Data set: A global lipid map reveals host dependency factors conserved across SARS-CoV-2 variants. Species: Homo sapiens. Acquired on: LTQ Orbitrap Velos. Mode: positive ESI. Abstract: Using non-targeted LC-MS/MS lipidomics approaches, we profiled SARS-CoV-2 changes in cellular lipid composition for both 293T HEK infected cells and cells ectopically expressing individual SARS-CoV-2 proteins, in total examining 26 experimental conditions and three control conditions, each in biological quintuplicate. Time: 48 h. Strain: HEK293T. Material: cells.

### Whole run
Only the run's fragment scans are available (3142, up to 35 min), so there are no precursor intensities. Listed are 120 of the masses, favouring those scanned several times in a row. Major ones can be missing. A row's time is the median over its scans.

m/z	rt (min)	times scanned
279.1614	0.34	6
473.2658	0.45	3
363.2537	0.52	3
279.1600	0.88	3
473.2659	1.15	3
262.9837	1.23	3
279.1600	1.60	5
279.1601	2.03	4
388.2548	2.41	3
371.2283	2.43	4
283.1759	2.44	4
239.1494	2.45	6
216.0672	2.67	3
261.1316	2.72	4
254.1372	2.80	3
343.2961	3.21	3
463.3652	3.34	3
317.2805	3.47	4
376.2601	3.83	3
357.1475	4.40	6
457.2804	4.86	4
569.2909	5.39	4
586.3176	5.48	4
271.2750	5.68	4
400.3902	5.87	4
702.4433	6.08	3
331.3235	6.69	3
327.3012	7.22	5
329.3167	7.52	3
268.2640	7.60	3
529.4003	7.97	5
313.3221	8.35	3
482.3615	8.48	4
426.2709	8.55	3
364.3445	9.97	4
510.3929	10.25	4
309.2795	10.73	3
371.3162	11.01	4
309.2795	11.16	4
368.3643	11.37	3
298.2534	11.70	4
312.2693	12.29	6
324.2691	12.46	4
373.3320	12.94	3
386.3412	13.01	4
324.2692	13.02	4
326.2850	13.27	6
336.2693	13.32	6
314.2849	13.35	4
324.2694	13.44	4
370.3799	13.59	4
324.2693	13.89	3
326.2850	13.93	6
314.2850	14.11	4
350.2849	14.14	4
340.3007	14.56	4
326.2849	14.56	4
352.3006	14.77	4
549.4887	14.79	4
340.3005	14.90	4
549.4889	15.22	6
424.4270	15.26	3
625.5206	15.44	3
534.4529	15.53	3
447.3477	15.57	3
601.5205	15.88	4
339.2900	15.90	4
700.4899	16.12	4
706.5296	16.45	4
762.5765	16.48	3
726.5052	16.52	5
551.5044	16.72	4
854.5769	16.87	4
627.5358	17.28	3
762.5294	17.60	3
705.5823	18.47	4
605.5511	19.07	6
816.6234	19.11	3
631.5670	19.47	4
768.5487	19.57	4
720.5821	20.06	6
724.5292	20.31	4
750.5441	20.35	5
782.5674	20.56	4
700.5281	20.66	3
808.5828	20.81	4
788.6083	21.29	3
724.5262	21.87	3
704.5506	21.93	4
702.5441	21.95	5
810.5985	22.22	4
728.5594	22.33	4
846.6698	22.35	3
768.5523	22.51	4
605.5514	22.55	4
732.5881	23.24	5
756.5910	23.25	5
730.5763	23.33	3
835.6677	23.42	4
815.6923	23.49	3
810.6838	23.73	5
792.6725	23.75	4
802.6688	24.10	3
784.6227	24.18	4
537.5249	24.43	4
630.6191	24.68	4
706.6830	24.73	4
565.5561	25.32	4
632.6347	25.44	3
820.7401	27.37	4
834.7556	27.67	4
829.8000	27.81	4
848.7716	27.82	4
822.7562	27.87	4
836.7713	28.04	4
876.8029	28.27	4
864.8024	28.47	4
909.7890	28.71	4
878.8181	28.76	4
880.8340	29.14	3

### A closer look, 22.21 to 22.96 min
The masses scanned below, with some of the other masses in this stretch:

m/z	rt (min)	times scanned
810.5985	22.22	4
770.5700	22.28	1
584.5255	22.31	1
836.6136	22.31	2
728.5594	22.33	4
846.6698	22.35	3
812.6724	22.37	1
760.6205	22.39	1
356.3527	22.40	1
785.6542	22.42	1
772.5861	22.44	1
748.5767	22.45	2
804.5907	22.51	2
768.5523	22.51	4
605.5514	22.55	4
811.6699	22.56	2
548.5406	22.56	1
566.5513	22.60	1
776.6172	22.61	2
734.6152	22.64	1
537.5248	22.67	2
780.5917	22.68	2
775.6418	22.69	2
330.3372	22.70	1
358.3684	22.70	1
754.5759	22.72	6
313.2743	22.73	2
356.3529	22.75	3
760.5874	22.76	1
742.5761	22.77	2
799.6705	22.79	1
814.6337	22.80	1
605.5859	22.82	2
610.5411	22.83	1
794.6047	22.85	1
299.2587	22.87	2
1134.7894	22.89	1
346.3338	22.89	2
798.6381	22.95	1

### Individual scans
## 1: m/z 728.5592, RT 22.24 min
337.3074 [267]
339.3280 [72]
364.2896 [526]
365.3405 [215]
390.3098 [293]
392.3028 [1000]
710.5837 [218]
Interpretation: Ion formula probably C41H79NO7P+. A better scan would help confirm this.

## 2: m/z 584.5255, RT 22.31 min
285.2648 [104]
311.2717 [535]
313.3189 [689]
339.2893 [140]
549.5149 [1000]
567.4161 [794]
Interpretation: Ion formula probably C35H70NO5+.

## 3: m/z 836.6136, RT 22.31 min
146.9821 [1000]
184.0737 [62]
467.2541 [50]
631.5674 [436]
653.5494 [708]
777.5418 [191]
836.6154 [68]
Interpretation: Likely formula C46H88NO8P ([M+Na]+, ion C46H88NNaO8P+). A better scan would help confirm this.
Fragment ions:
  836.6154 = C46H88NNaO8P+ precursor
  777.5418 = C43H79NaO8P+ (loss of C3H9N)
  631.5674 = C41H75O4+
  467.2541 = C23H41NaO6P+
  146.9821 = C2H5NaO4P+

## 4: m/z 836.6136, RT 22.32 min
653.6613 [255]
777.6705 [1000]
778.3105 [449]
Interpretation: Ion formula probably C46H88NNaO8P+. A better scan would help confirm this. Some main peaks are unassigned, so the spectrum may be mixed.

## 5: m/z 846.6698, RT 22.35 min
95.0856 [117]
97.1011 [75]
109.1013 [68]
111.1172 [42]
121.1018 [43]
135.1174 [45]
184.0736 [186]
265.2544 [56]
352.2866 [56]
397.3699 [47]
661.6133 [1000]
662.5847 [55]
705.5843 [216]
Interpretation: Fragments with one fitting formula: 109.1013 C8H13+, 97.1011 C7H13+, 95.0856 C7H11+.

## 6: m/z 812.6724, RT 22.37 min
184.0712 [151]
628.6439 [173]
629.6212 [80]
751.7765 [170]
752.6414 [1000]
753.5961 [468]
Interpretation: Ion formula probably C47H92N2O6P+. What was isolated is the M+1 isotope of that ion.

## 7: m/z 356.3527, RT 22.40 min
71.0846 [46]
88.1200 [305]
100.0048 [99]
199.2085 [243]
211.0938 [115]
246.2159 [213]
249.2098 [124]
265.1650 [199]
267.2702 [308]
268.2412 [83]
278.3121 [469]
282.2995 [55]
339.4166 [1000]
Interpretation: Composition C22H46NO2+; not identified further. Some main peaks are unassigned, so the spectrum may be mixed.

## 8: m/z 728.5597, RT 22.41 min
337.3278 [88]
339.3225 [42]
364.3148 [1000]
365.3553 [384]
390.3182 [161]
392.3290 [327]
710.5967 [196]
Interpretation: Ion formula probably C41H79NO7P+. A better scan would help confirm this.
Fragment ions:
  392.3290 = C21H47NO3P+

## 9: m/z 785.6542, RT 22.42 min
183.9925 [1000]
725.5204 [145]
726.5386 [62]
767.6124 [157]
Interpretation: Probably SM 40:2;O2, C45H89N2O6P, as [M+H]+. A better scan would help confirm this.
Fragment ions:
  183.9925 = C7H5O4P+•

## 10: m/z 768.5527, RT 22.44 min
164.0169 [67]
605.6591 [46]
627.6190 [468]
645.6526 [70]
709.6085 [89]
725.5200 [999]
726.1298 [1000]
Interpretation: Ion formula probably C41H80NNaO8P+. Some main peaks are unassigned, so the spectrum may be mixed.

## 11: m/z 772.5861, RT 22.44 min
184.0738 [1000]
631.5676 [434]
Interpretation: Composition C43H83NO8P+; not identified further.
Fragment ions:
  631.5676 = C41H75O4+
  184.0738 = C5H15NO4P+

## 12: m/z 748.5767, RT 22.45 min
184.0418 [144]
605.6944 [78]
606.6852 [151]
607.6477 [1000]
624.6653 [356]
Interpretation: Ion formula probably C41H81NO8P+. What was isolated is the M+2 isotope of that ion.

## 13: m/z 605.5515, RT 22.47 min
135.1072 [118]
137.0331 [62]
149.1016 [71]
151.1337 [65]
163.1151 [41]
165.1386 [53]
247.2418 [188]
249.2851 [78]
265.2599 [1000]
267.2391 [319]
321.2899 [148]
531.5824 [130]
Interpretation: Ion formula probably C39H73O4+. Some main peaks are unassigned, so the spectrum may be mixed.

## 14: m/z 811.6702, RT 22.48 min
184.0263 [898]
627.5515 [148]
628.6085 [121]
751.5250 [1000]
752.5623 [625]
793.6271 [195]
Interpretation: Ion formula probably C47H92N2O6P+. A better scan would help confirm this. Some main peaks are unassigned, so the spectrum may be mixed.

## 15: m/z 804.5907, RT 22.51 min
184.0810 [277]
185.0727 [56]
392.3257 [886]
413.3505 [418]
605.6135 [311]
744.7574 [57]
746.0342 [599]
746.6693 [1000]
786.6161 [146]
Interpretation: Composition C47H83NO7P+; not identified further. A better scan would help confirm this.

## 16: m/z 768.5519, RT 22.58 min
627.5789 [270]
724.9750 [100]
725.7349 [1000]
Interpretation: Composition C41H80NNaO8P+; not identified further. A better scan would help confirm this. Some main peaks are unassigned, so the spectrum may be mixed.

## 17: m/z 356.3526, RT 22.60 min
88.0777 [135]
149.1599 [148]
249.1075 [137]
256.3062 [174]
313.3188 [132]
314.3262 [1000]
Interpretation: Ion formula probably C22H46NO2+. Some main peaks are unassigned, so the spectrum may be mixed.

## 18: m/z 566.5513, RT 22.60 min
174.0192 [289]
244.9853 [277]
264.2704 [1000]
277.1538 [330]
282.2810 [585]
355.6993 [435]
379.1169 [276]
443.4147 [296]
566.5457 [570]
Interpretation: Lipid: Cer 18:1;O2/18:0 (C36H71NO3, [M+H]+). Double-bond positions are not determined.

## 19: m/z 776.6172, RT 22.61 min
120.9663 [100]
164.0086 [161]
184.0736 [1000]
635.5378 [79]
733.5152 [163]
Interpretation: Level 3: PC 35:0 | C43H86NO8P | [M+H]+.
Fragment ions:
  635.5378 = C36H76O6P+
  184.0736 = C5H15NO4P+

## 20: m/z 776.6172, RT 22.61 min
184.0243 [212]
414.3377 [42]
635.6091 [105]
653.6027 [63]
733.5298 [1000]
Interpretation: Ion formula probably C43H87NO8P+. Some main peaks are unassigned, so the spectrum may be mixed.

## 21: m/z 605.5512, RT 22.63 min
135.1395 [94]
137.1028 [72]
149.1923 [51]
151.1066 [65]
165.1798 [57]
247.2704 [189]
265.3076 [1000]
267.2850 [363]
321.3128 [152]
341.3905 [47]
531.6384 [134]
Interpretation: Ion formula probably C39H73O4+. A better scan would help confirm this. Some main peaks are unassigned, so the spectrum may be mixed.

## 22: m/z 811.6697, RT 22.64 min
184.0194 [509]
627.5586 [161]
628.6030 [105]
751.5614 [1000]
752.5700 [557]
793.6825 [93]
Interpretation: Ion formula probably C47H92N2O6P+. A better scan would help confirm this. Some main peaks are unassigned, so the spectrum may be mixed.

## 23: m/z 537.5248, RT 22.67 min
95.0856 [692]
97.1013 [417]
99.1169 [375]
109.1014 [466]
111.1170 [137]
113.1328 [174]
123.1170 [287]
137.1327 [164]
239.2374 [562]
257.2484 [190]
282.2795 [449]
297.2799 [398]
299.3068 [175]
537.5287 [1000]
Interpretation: Tentative formulas, best first: C35H69O3+ 0.70. The first would be C35H68O3 as [M+H]+. Under C35H69O3+: peaks explained: 297.2799 C19H37O2+, 257.2484 C16H33O2+, 239.2374 C16H31O+, 137.1327 C10H17+, 123.1170 C9H15+, 113.1328 C8H17+, 111.1170 C8H15+, 109.1014 C8H13+, 99.1169 C7H15+, 97.1013 C7H13+, 95.0856 C7H11+.

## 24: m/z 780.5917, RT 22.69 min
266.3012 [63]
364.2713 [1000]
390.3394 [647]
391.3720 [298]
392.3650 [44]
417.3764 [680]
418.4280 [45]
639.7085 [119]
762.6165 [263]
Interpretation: Ion formula probably C45H83NO7P+.

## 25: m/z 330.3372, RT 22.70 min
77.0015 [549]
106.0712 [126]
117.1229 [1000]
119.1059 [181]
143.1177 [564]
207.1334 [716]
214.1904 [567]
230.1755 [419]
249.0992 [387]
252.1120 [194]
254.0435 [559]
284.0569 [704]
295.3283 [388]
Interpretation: Ion formula probably C20H44NO2+. Some main peaks are unassigned, so the spectrum may be mixed.

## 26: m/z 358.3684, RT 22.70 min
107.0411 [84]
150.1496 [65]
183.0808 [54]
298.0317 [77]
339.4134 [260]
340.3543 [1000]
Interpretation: Ion formula probably C22H48NO2+.

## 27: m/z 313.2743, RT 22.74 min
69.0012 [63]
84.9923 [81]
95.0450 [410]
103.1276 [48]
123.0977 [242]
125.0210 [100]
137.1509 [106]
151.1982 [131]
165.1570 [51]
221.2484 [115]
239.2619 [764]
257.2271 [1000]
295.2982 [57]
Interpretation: Ion formula probably C19H37O3+. Some main peaks are unassigned, so the spectrum may be mixed.

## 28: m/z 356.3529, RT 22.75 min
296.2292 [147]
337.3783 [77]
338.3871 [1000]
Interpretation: Composition C22H46NO2+; not identified further. Some main peaks are unassigned, so the spectrum may be mixed.

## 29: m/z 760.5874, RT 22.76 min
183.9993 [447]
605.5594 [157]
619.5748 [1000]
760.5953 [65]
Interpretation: Ion formula probably C42H83NO8P+. A better scan would help confirm this.

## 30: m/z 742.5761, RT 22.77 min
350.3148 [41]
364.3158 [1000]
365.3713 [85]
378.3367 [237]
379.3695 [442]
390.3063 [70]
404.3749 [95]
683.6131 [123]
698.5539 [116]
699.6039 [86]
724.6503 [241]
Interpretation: Composition C42H81NO7P+; not identified further. A better scan would help confirm this.

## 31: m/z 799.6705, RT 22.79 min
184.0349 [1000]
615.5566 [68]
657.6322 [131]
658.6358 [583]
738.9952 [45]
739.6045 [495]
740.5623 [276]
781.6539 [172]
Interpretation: Ion formula probably C46H92N2O6P+. A better scan would help confirm this.

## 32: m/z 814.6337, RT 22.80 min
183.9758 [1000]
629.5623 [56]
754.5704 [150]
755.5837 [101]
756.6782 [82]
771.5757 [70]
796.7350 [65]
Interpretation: Composition C46H89NO8P+; not identified further. A better scan would help confirm this.

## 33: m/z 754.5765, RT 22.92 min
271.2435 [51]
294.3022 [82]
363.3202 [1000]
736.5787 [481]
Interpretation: Composition C43H81NO7P+; not identified further. A better scan would help confirm this.

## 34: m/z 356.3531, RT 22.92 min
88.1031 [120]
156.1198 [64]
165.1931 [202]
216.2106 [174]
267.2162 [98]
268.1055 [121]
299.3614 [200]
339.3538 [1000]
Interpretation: Ion formula probably C22H46NO2+. Some main peaks are unassigned, so the spectrum may be mixed.

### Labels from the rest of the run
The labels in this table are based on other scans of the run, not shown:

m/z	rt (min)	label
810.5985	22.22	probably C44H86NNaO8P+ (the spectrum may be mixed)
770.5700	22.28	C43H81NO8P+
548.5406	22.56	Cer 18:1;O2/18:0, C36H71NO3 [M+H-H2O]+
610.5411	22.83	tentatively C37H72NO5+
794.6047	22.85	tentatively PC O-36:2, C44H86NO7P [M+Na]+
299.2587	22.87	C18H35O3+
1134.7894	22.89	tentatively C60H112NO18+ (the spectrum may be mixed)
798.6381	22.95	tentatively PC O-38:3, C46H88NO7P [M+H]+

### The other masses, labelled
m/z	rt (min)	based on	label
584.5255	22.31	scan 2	tentatively C35H70NO5+
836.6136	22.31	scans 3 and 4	probably C46H88NO8P [M+Na]+
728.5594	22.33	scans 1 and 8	tentatively C41H79NO7P+
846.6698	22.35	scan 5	unknown
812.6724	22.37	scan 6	perhaps an isotope peak of C47H92N2O6P+
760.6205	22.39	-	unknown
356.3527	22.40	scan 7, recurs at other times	probably C22H46NO2+ (the spectrum may be mixed) (perhaps background, or a peak's tail)
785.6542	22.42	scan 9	likely SM 40:2;O2, C45H89N2O6P [M+H]+
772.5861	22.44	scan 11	C43H83NO8P+
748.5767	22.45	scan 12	perhaps an isotope peak of C41H81NO8P+
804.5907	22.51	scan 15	probably C47H83NO7P+
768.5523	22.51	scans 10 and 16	tentatively C41H80NNaO8P+ (the spectrum may be mixed)
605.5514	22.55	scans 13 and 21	tentatively C39H73O4+ (the spectrum may be mixed)
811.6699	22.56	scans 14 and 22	tentatively C47H92N2O6P+ (the spectrum may be mixed)
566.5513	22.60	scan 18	Cer 18:1;O2/18:0, C36H71NO3 [M+H]+
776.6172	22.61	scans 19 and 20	PC 35:0, C43H86NO8P [M+H]+
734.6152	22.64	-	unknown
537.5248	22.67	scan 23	unknown
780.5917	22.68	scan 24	tentatively C45H83NO7P+
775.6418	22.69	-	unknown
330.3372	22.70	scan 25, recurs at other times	tentatively C20H44NO2+ (the spectrum may be mixed) (perhaps background, or a peak's tail)
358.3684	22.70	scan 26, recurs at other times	tentatively C22H48NO2+ (perhaps background, or a peak's tail)
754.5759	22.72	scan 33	probably C43H81NO7P+
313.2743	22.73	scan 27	tentatively C19H37O3+ (the spectrum may be mixed)
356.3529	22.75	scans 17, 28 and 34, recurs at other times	tentatively C22H46NO2+ (the spectrum may be mixed) (perhaps background, or a peak's tail)
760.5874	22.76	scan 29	tentatively C42H83NO8P+
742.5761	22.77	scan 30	probably C42H81NO7P+
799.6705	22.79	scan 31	tentatively C46H92N2O6P+
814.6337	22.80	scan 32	probably C46H89NO8P+
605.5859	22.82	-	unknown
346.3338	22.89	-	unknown